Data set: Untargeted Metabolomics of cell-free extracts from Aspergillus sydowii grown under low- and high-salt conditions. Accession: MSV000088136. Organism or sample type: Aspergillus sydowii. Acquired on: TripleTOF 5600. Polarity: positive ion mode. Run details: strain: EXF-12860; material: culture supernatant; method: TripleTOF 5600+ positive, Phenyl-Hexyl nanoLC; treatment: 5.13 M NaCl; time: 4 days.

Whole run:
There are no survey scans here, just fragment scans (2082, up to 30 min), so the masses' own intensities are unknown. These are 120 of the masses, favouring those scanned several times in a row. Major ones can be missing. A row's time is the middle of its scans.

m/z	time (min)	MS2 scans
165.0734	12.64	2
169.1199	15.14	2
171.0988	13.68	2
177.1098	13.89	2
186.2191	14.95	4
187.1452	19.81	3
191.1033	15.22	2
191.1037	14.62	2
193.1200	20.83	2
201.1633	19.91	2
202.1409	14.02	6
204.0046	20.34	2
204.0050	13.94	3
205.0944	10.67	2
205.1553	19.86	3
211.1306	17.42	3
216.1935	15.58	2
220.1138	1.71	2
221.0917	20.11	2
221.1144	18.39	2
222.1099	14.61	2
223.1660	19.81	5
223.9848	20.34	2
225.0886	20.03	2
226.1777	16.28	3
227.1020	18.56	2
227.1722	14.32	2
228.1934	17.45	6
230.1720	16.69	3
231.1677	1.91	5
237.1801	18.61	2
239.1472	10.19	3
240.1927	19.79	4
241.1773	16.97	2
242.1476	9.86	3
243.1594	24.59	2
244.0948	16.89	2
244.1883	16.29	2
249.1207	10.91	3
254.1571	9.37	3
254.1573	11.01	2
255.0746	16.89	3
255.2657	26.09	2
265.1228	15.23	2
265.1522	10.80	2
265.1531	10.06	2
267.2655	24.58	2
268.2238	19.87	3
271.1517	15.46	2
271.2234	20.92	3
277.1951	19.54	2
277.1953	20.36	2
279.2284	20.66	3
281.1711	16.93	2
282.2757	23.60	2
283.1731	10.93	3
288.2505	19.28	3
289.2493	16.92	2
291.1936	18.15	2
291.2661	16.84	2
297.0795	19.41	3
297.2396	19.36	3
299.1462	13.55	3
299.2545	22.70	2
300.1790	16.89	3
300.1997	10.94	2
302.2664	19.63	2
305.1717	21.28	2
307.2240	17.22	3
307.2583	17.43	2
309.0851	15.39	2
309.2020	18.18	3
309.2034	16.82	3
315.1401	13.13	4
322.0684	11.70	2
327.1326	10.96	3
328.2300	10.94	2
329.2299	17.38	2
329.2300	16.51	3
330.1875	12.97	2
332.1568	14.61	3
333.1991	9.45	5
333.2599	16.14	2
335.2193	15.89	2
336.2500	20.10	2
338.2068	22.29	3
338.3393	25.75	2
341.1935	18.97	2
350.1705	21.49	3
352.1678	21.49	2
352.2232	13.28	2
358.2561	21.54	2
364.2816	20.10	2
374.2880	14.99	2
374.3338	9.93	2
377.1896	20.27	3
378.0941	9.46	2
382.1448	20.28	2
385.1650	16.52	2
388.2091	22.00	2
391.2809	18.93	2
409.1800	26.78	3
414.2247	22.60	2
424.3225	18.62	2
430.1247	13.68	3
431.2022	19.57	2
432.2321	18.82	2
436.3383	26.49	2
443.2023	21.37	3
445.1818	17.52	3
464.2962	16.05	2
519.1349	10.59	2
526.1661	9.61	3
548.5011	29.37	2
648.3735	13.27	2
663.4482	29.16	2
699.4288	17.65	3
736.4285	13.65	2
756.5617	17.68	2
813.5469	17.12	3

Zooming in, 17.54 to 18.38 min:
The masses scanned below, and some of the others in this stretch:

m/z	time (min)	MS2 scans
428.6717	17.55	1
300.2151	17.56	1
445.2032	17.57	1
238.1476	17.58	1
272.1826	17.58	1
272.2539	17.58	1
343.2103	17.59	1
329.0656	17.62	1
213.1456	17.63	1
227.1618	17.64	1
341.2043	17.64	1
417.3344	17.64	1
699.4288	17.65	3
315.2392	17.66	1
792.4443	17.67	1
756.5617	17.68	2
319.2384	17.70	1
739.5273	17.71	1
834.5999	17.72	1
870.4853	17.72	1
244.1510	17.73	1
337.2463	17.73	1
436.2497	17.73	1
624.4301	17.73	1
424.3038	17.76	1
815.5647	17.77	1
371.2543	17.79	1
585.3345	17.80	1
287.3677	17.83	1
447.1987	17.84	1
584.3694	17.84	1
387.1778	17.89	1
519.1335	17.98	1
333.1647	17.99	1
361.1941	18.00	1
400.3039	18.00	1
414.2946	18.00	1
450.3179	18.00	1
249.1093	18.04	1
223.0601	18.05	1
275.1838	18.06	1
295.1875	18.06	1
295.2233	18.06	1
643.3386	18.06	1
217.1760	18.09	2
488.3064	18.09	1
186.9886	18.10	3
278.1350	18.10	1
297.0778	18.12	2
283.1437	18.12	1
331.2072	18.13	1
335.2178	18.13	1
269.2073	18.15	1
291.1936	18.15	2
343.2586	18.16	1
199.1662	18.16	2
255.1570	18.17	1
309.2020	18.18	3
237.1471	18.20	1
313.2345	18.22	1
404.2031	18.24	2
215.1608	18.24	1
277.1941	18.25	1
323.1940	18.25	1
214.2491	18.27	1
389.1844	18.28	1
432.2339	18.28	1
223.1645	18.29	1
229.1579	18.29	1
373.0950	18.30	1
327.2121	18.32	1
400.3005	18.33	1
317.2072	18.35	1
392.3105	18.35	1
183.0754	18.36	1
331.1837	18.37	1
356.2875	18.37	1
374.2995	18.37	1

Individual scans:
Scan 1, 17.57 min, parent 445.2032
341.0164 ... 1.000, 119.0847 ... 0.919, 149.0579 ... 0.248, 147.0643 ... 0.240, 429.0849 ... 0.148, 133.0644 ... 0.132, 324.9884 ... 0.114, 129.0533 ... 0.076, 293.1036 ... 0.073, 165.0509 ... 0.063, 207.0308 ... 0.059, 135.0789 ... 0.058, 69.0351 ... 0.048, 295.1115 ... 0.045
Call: Best ion formula, uncertain: C21H33O10+. The call may need more than this one scan. Some main peaks are unassigned, so the spectrum may be mixed.

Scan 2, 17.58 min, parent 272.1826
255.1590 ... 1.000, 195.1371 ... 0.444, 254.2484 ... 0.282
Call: Likely formula C14H22O4 ([M+NH4]+, ion C14H26NO4+).
Peak assignments: 195.1371: C12H19O2+ loss of C2H7NO2; 255.1590: C14H23O4+ loss of NH3

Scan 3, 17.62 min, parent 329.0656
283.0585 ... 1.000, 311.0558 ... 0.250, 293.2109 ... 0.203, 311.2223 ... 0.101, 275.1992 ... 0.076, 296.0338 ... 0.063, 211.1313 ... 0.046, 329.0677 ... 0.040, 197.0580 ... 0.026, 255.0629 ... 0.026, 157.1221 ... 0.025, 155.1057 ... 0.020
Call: Likely formula C17H12O7 ([M+H]+, ion C17H13O7+).
Peak assignments: 283.0585: C16H11O5+ loss of CH2O2; 311.0558: C17H11O6+ loss of H2O; 329.0677: C17H13O7+ precursor

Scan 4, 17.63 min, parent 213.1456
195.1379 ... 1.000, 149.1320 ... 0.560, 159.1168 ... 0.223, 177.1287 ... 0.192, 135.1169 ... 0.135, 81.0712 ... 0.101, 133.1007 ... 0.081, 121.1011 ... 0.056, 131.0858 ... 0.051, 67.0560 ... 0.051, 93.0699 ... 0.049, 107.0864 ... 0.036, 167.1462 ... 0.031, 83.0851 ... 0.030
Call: Likely formula C12H20O3 ([M+H]+, ion C12H21O3+).
Peak assignments: 93.0699: C7H9+; 121.1011: C9H13+ loss of C3H8O3; 131.0858: C10H11+; 133.1007: C10H13+; 135.1169: C10H15+ loss of C2H6O3; 149.1320: C11H17+ loss of CH2O2 + H2O; 159.1168: C12H15+ loss of 3 H2O; 195.1379: C12H19O2+ loss of H2O
Ranked candidates: 17% Dodecanedioic acid, O=C(O)CCCCCCCCCCC(=O)O as [M+H-H2O]+; 5% oxacyclotridecane-2,9-dione, O=C1CCCCCCC(=O)OCCCC1 as [M+H]+; 78% not listed

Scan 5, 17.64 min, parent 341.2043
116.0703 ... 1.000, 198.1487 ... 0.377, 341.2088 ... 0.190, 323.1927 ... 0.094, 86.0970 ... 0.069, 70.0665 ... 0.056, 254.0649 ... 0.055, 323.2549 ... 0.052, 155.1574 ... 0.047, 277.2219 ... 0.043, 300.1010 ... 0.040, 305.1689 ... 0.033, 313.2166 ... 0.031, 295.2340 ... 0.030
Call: Likely formula C17H28N2O5 ([M+H]+, ion C17H29N2O5+). This scan alone may not settle the call.
Peak assignments: 86.0970: C5H12N+; 116.0703: C5H10NO2+; 198.1487: C11H20NO2+; 341.2088: C17H29N2O5+ precursor

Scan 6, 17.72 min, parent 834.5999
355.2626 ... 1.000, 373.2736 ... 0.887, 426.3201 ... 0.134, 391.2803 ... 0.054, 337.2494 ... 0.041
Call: The ion is C48H84NO10+.
Peak assignments: 355.2626: C24H35O2+; 373.2736: C24H37O3+; 426.3201: C24H44NO5+

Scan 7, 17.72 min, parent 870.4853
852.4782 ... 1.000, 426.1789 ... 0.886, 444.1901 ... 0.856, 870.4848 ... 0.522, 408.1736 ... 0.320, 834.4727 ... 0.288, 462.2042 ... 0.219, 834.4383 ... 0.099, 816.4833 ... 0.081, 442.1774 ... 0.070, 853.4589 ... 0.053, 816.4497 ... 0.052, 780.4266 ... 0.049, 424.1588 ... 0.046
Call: Losses from the precursor: H2O to 852.4782, 2 H2O to 834.4727.

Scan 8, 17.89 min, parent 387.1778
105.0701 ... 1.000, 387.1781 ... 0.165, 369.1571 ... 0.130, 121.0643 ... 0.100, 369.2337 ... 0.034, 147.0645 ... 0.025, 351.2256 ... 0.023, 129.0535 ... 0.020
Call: Likely formula C22H26O6 ([M+H]+, ion C22H27O6+).
Peak assignments: 105.0701: C8H9+; 121.0643: C8H9O+; 387.1781: C22H27O6+ precursor
Ranked candidates for C22H26O6 [M+H]+: 51% Cc1ccc(C2OC3COC(c4ccc(C)cc4)OC3C(C(O)CO)O2)cc1; 5% Cc1ccc(C2OCC(C3OC(c4ccc(C)cc4)OC3C(O)CO)O2)cc1; 4% Cc1ccc(C2OCC(C(O)C(O)C3COC(c4ccc(C)cc4)O3)O2)cc1; 40% not listed

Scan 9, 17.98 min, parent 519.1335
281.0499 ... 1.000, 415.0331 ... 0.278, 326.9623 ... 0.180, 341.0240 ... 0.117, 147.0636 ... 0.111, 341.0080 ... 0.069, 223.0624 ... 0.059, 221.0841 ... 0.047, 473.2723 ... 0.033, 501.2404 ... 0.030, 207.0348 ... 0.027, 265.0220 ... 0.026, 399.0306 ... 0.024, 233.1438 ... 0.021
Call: Likely siloxane background ion.

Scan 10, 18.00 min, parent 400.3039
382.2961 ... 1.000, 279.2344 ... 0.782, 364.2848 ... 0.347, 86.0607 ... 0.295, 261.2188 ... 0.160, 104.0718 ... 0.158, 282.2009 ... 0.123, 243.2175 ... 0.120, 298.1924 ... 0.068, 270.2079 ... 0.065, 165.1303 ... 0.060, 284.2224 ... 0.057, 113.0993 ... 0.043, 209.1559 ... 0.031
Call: Likely formula C22H41NO5 ([M+H]+, ion C22H42NO5+).
Peak assignments: 86.0607: C4H8NO+; 284.2224: C16H30NO3+; 364.2848: C22H38NO3+ loss of 2 H2O; 382.2961: C22H40NO4+ loss of H2O

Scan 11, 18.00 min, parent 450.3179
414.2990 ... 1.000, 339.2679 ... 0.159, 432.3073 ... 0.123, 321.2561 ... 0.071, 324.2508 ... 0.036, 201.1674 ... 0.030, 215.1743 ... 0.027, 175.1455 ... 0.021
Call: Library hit: Glycoursodeoxycholic acid; C26H43NO5; [M+H]+; CC(CCC(=O)NCC(=O)O)C1CCC2C3C(O)CC4CC(O)CCC4(C)C3CCC12C. Alternative with the same formula: glycodeoxycholic acid (CC(CCC(=O)NCC(=O)O)C1CCC2C3CCC4CC(O)CCC4(C)C3CC(O)C12C).
Peak assignments: 339.2679: C24H35O+; 414.2990: C26H40NO3+ loss of 2 H2O; 432.3073: C26H42NO4+ loss of H2O

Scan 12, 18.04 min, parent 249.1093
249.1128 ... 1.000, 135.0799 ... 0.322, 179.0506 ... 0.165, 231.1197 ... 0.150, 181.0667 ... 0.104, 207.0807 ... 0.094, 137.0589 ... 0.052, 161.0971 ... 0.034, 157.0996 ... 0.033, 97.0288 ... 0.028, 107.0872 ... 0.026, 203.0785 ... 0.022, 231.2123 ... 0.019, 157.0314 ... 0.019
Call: Best ion formula, uncertain: C14H17O4+. This scan alone may not settle the call.

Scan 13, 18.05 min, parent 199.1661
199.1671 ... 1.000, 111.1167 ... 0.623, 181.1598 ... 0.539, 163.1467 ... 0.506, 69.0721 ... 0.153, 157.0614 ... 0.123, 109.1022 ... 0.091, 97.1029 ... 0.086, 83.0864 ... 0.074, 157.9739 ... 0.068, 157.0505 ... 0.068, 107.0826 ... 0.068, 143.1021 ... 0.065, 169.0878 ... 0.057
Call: Losses from the precursor: 2 H2O to 163.1467.

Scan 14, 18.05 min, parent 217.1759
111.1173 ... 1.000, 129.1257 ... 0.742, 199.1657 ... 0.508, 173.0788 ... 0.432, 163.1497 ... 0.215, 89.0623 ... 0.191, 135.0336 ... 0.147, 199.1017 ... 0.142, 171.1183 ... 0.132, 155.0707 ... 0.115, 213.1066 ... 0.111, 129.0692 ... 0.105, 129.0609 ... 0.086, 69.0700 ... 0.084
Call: Losses from the precursor: H2O to 199.1657.

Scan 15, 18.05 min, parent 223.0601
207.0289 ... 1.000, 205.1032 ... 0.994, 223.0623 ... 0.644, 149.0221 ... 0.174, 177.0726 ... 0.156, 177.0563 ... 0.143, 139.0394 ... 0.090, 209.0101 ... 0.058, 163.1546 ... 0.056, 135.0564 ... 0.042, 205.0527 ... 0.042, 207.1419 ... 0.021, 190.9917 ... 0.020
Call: Losses from the precursor: CH2O2 to 177.0563. Small ions: 139.0394 C7H7O3+.

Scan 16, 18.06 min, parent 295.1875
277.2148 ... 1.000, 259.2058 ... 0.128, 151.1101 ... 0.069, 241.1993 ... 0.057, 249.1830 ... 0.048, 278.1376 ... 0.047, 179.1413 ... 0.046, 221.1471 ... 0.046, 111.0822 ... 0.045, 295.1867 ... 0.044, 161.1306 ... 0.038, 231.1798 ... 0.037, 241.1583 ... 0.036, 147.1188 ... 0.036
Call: Best ion formula, uncertain: C17H27O4+. This scan alone may not settle the call. Some main peaks are unassigned, so the spectrum may be mixed.

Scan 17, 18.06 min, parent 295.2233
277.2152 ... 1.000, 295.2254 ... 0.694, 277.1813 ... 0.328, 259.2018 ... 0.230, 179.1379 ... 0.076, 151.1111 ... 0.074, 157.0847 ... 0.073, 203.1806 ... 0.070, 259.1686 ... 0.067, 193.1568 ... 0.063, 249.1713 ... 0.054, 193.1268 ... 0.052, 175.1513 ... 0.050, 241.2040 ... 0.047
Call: Likely formula C18H30O3 ([M+H]+, ion C18H31O3+).
Peak assignments: 151.1111: C10H15O+; 157.0847: C8H13O3+; 277.2152: C18H29O2+ loss of H2O; 295.2254: C18H31O3+ precursor

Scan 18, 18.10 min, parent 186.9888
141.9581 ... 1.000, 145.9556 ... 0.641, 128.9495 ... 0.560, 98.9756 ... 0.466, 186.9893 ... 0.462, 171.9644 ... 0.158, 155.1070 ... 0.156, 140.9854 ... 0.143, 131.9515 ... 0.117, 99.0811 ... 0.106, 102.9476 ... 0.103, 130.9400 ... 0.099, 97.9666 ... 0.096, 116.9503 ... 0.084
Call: Likely inorganic or metal-containing ion.

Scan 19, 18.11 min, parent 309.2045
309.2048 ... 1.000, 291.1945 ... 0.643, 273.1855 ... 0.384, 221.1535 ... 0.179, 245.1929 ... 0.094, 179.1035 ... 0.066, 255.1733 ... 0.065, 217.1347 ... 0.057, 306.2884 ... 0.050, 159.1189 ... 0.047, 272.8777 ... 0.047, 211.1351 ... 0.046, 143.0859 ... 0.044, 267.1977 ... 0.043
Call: Likely formula C18H28O4 ([M+H]+, ion C18H29O4+).
Peak assignments: 143.0859: C11H11+; 221.1535: C14H21O2+ loss of C4H8O2; 255.1733: C18H23O+ loss of 3 H2O; 273.1855: C18H25O2+ loss of 2 H2O; 291.1945: C18H27O3+ loss of H2O; 309.2048: C18H29O4+ precursor
Ranked candidates for C18H28O4 [M+H]+: 5% CC1(CCC(=O)O)C(=O)CCC2C1CCC1(C)C(O)CCC21; 4% 9-B1-PhytoP, CCC1=C(C=CC(O)CCCCCCCC(=O)O)C(=O)CC1; 4% 9-A1-PhytoP, CCC1C=CC(=O)C1C=CC(O)CCCCCCCC(=O)O; 87% not listed

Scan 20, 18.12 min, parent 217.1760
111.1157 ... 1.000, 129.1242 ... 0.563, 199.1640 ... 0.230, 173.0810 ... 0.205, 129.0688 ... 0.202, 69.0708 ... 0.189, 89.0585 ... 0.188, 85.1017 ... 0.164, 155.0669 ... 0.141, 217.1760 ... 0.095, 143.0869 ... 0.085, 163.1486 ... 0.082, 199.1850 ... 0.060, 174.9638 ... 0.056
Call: Small ions: 69.0708 C5H9+.

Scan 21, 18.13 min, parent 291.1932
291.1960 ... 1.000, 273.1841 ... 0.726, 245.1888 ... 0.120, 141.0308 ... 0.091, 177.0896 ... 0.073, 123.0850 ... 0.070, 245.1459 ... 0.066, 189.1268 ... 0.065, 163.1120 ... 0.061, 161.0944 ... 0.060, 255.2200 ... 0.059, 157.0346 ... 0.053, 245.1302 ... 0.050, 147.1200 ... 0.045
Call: Likely formula C18H26O3 ([M+H]+, ion C18H27O3+).
Peak assignments: 163.1120: C11H15O+; 177.0896: C11H13O2+; 189.1268: C13H17O+; 245.1888: C17H25O+ loss of CH2O2; 273.1841: C18H25O2+ loss of H2O; 291.1960: C18H27O3+ precursor
Ranked candidates for C18H26O3 [M+H]+: 8% oxabolone, CC12CCC3C4CCC(=O)C(O)=C4CCC3C1CCC2O; 6% CC12CCC(=O)CC1CCC1(C)C2=CCCC12OCCO2; 5% CCC=CCC1C(=O)C=CC1=CCCCCCCC(=O)O; 81% not listed

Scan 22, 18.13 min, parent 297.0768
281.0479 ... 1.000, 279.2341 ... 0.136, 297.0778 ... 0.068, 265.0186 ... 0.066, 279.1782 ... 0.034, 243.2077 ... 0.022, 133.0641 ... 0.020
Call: Likely siloxane background ion.

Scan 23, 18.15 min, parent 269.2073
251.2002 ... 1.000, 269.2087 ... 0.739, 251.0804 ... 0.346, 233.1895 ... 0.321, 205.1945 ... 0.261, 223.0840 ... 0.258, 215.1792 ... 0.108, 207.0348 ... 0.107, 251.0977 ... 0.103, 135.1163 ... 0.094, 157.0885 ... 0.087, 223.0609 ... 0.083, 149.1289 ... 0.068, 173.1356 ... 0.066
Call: Likely formula C16H28O3 ([M+H]+, ion C16H29O3+). This scan alone may not settle the call.
Peak assignments: 135.1163: C10H15+; 205.1945: C15H25+ loss of CH2O2 + H2O; 215.1792: C16H23+ loss of 3 H2O; 233.1895: C16H25O+ loss of 2 H2O; 251.2002: C16H27O2+ loss of H2O; 269.2087: C16H29O3+ precursor

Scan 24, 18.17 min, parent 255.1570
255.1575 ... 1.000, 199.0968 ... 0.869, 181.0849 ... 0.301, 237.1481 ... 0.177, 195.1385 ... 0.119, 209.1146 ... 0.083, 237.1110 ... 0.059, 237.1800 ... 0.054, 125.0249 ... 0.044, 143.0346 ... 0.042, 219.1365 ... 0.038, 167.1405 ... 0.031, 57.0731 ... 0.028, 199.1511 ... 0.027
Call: Likely formula C14H22O4 ([M+H]+, ion C14H23O4+).
Peak assignments: 143.0346: C6H7O4+; 181.0849: C10H13O3+ loss of C4H10O; 195.1385: C12H19O2+ loss of C2H4O2; 199.0968: C10H15O4+ loss of C4H8; 219.1365: C14H19O2+ loss of 2 H2O; 237.1481: C14H21O3+ loss of H2O; 255.1575: C14H23O4+ precursor
Ranked candidates for C14H22O4 [M+H]+: 6% dibutyl hex-3-ynedioate, CCCCOC(=O)CC#CCC(=O)OCCCC; 5% dibutyl 2,3-dimethylidenebutanedioate, C=C(C(=C)C(=O)OCCCC)C(=O)OCCCC; 89% not listed

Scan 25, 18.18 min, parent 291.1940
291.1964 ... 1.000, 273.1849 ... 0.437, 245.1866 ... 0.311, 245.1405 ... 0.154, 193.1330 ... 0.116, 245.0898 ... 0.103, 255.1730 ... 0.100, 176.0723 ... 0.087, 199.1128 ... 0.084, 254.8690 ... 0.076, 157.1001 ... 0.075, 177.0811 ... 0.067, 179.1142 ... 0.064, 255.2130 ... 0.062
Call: The ion is C18H27O3+.

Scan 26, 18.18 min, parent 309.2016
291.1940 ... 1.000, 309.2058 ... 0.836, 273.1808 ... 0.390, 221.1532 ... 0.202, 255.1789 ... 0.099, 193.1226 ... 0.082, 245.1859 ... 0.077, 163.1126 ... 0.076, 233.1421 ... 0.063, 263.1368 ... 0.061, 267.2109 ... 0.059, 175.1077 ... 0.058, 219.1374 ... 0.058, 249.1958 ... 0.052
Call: Best ion formula, uncertain: C18H29O4+. This scan alone may not settle the call.
Peak assignments: 193.1226: C12H17O2+; 219.1374: C14H19O2+ loss of C4H10O2; 221.1532: C14H21O2+ loss of C4H8O2; 291.1940: C18H27O3+ loss of H2O; 309.2058: C18H29O4+ precursor

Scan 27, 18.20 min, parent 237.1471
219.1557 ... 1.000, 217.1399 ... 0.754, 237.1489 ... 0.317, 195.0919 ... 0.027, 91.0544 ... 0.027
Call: The ion is C14H21O3+. This ion alone may not settle the call. Some main peaks are unassigned, so the spectrum may be mixed.

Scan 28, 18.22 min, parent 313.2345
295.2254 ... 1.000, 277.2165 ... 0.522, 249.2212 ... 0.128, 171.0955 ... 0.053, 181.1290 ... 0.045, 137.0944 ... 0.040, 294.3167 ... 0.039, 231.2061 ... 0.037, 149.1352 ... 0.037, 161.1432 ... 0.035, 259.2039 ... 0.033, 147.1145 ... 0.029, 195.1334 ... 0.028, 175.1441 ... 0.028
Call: The ion is C18H33O4+. This ion alone may not settle the call.
Peak assignments: 249.2212: C17H29O+ loss of CH2O2 + H2O; 277.2165: C18H29O2+ loss of 2 H2O; 295.2254: C18H31O3+ loss of H2O

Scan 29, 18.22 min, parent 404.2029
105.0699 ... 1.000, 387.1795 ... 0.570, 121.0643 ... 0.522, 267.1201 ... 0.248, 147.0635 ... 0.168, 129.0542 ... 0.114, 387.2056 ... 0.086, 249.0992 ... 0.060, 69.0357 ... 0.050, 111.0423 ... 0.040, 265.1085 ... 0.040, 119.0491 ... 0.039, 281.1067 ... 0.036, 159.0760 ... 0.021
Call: Likely formula C22H26O6 ([M+NH4]+, ion C22H30NO6+).
Peak assignments: 105.0699: C8H9+; 121.0643: C8H9O+; 129.0542: C6H9O3+; 387.1795: C22H27O6+ loss of NH3
Ranked candidates for C22H26O6 [M+NH4]+: 47% Cc1ccc(C2OC3COC(c4ccc(C)cc4)OC3C(C(O)CO)O2)cc1; 6% Cc1cccc(C2OC3COC(c4cccc(C)c4)OC3C(C(O)CO)O2)c1; 5% Cc1ccccc1C1OC2COC(c3ccccc3C)OC2C(C(O)CO)O1; 4% Cc1ccc(C2OCC(C3OC(c4ccc(C)cc4)OC3C(O)CO)O2)cc1; 38% not listed

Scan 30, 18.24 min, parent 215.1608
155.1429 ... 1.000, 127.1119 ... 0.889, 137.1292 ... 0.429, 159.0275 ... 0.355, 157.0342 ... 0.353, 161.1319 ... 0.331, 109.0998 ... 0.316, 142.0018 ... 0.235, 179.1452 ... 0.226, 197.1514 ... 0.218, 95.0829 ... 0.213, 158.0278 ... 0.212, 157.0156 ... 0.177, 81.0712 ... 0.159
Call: Best ion formula, uncertain: C12H23O3+. This scan alone may not settle the call.

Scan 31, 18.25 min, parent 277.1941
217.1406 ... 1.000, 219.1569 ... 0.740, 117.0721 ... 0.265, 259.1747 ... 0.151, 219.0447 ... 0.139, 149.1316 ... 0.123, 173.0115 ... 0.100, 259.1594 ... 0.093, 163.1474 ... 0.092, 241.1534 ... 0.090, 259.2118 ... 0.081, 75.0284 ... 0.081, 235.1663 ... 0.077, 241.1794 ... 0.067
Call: Unassigned.

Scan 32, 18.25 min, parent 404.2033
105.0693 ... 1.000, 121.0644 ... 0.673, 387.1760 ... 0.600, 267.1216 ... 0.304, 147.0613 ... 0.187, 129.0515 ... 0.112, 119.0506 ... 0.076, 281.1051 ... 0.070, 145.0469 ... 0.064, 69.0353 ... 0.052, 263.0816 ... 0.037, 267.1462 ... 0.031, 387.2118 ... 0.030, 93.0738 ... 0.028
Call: Best ion formula, uncertain: C22H30NO6+. This ion alone may not settle the call.
Peak assignments: 105.0693: C8H9+; 121.0644: C8H9O+; 267.1216: C14H19O5+

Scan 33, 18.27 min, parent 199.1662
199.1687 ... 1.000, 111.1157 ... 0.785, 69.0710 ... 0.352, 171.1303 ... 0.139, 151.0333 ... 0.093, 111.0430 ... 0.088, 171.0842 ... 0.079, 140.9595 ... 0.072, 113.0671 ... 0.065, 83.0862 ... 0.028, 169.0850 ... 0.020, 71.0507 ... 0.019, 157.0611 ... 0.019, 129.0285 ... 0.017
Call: Best ion formula, uncertain: C12H23O2+. This scan alone may not settle the call.
Peak assignments: 111.1157: C8H15+ loss of C4H8O2; 199.1687: C12H23O2+ precursor
Ranked candidates: 10% 1-Octen-3-yl butyrate, C=CC(CCCCC)OC(=O)CCC as [M+H]+; 3% CC(C)C(=O)OCC(C)(C)C(O)C(C)C as [M+H-H2O]+; 87% not listed

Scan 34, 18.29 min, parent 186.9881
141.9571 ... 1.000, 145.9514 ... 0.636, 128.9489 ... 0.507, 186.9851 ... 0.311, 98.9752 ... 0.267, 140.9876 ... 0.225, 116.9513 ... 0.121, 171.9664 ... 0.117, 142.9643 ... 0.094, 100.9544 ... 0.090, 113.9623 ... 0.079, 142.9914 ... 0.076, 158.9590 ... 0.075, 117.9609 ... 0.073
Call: Likely inorganic or metal-containing ion.

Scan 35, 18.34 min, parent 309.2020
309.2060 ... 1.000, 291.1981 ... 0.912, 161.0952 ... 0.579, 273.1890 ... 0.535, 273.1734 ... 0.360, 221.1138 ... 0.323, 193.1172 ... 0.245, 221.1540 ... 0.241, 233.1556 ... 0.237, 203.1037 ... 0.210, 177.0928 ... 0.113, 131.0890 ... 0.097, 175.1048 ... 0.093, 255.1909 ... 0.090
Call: Best ion formula, uncertain: C18H29O4+. This scan alone may not settle the call.

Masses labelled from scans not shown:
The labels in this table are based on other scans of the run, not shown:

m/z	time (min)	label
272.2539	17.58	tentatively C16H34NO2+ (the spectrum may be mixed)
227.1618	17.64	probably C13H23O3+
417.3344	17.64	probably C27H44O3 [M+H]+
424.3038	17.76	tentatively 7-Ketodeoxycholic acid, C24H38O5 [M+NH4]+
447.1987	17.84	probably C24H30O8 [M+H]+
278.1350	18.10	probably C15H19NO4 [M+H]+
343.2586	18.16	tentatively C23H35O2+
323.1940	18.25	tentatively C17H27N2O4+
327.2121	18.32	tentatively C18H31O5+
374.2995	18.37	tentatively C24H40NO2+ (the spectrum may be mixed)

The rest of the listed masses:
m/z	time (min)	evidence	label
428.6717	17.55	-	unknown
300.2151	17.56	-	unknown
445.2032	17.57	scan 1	tentatively C21H33O10+ (the spectrum may be mixed)
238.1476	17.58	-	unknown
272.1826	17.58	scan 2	probably C14H22O4 [M+NH4]+
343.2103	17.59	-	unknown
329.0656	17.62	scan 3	probably C17H12O7 [M+H]+
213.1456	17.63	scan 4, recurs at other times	probably C12H20O3 [M+H]+ (perhaps background, or a peak's tail)
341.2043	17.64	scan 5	probably C17H28N2O5 [M+H]+
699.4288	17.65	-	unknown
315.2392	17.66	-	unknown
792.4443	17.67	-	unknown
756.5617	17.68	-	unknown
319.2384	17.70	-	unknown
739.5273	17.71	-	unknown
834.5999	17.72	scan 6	C48H84NO10+
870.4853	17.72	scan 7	unknown
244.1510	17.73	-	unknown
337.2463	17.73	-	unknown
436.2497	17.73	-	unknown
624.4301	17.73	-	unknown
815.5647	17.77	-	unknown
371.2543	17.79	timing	probably [M+H-2H2O]+ of the molecule that gives 424.3038 (tentatively 7-Ketodeoxycholic acid)
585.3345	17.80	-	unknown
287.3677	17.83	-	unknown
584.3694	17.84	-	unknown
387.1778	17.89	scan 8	probably C22H26O6 [M+H]+
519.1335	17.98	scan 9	probably a siloxane background ion
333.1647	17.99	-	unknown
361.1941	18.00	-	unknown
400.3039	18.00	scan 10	probably C22H41NO5 [M+H]+
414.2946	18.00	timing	probably [M+H-2H2O]+ of the molecule that gives 450.3179 (putatively Glycoursodeoxycholic acid or an isomer)
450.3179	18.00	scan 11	putatively Glycoursodeoxycholic acid or an isomer, C26H43NO5 [M+H]+
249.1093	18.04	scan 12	tentatively C14H17O4+
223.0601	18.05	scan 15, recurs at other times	unknown (perhaps background, or a peak's tail)
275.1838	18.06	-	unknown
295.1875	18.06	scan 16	tentatively C17H27O4+ (the spectrum may be mixed)
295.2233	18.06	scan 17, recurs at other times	probably C18H30O3 [M+H]+ (perhaps background, or a peak's tail)
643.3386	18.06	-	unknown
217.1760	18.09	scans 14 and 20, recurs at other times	unknown (perhaps background, or a peak's tail)
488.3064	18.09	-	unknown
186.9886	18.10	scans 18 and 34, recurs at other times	probably an inorganic or metal-containing ion (perhaps background, or a peak's tail)
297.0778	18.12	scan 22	probably a siloxane background ion
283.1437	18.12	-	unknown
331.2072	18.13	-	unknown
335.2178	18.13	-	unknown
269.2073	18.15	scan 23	probably C16H28O3 [M+H]+
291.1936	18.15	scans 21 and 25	probably C18H26O3 [M+H]+
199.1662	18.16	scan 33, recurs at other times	tentatively C12H23O2+ (perhaps background, or a peak's tail)
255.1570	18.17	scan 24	probably C14H22O4 [M+H]+
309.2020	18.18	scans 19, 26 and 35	probably C18H28O4 [M+H]+
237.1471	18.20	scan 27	probably C14H21O3+ (the spectrum may be mixed)
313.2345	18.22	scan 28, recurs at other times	probably C18H33O4+ (perhaps background, or a peak's tail)
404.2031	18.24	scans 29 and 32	probably C22H26O6 [M+NH4]+
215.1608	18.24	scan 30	tentatively C12H23O3+
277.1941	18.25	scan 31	unknown
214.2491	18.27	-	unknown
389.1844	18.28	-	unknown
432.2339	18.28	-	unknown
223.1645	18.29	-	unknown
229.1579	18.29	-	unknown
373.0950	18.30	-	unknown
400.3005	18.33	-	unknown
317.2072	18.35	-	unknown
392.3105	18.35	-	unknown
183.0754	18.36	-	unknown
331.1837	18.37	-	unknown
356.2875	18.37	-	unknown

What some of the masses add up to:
- At 17.76 min, 2 masses probably come from one molecule, tentatively 7-Ketodeoxycholic acid (C24H38O5): 424.3038 [M+NH4]+ and 371.2543 [M+H-2H2O]+.
- At 18.00 min, 2 masses probably come from one molecule, putatively Glycoursodeoxycholic acid or an isomer (C26H43NO5): 450.3179 [M+H]+ and 414.2946 [M+H-2H2O]+.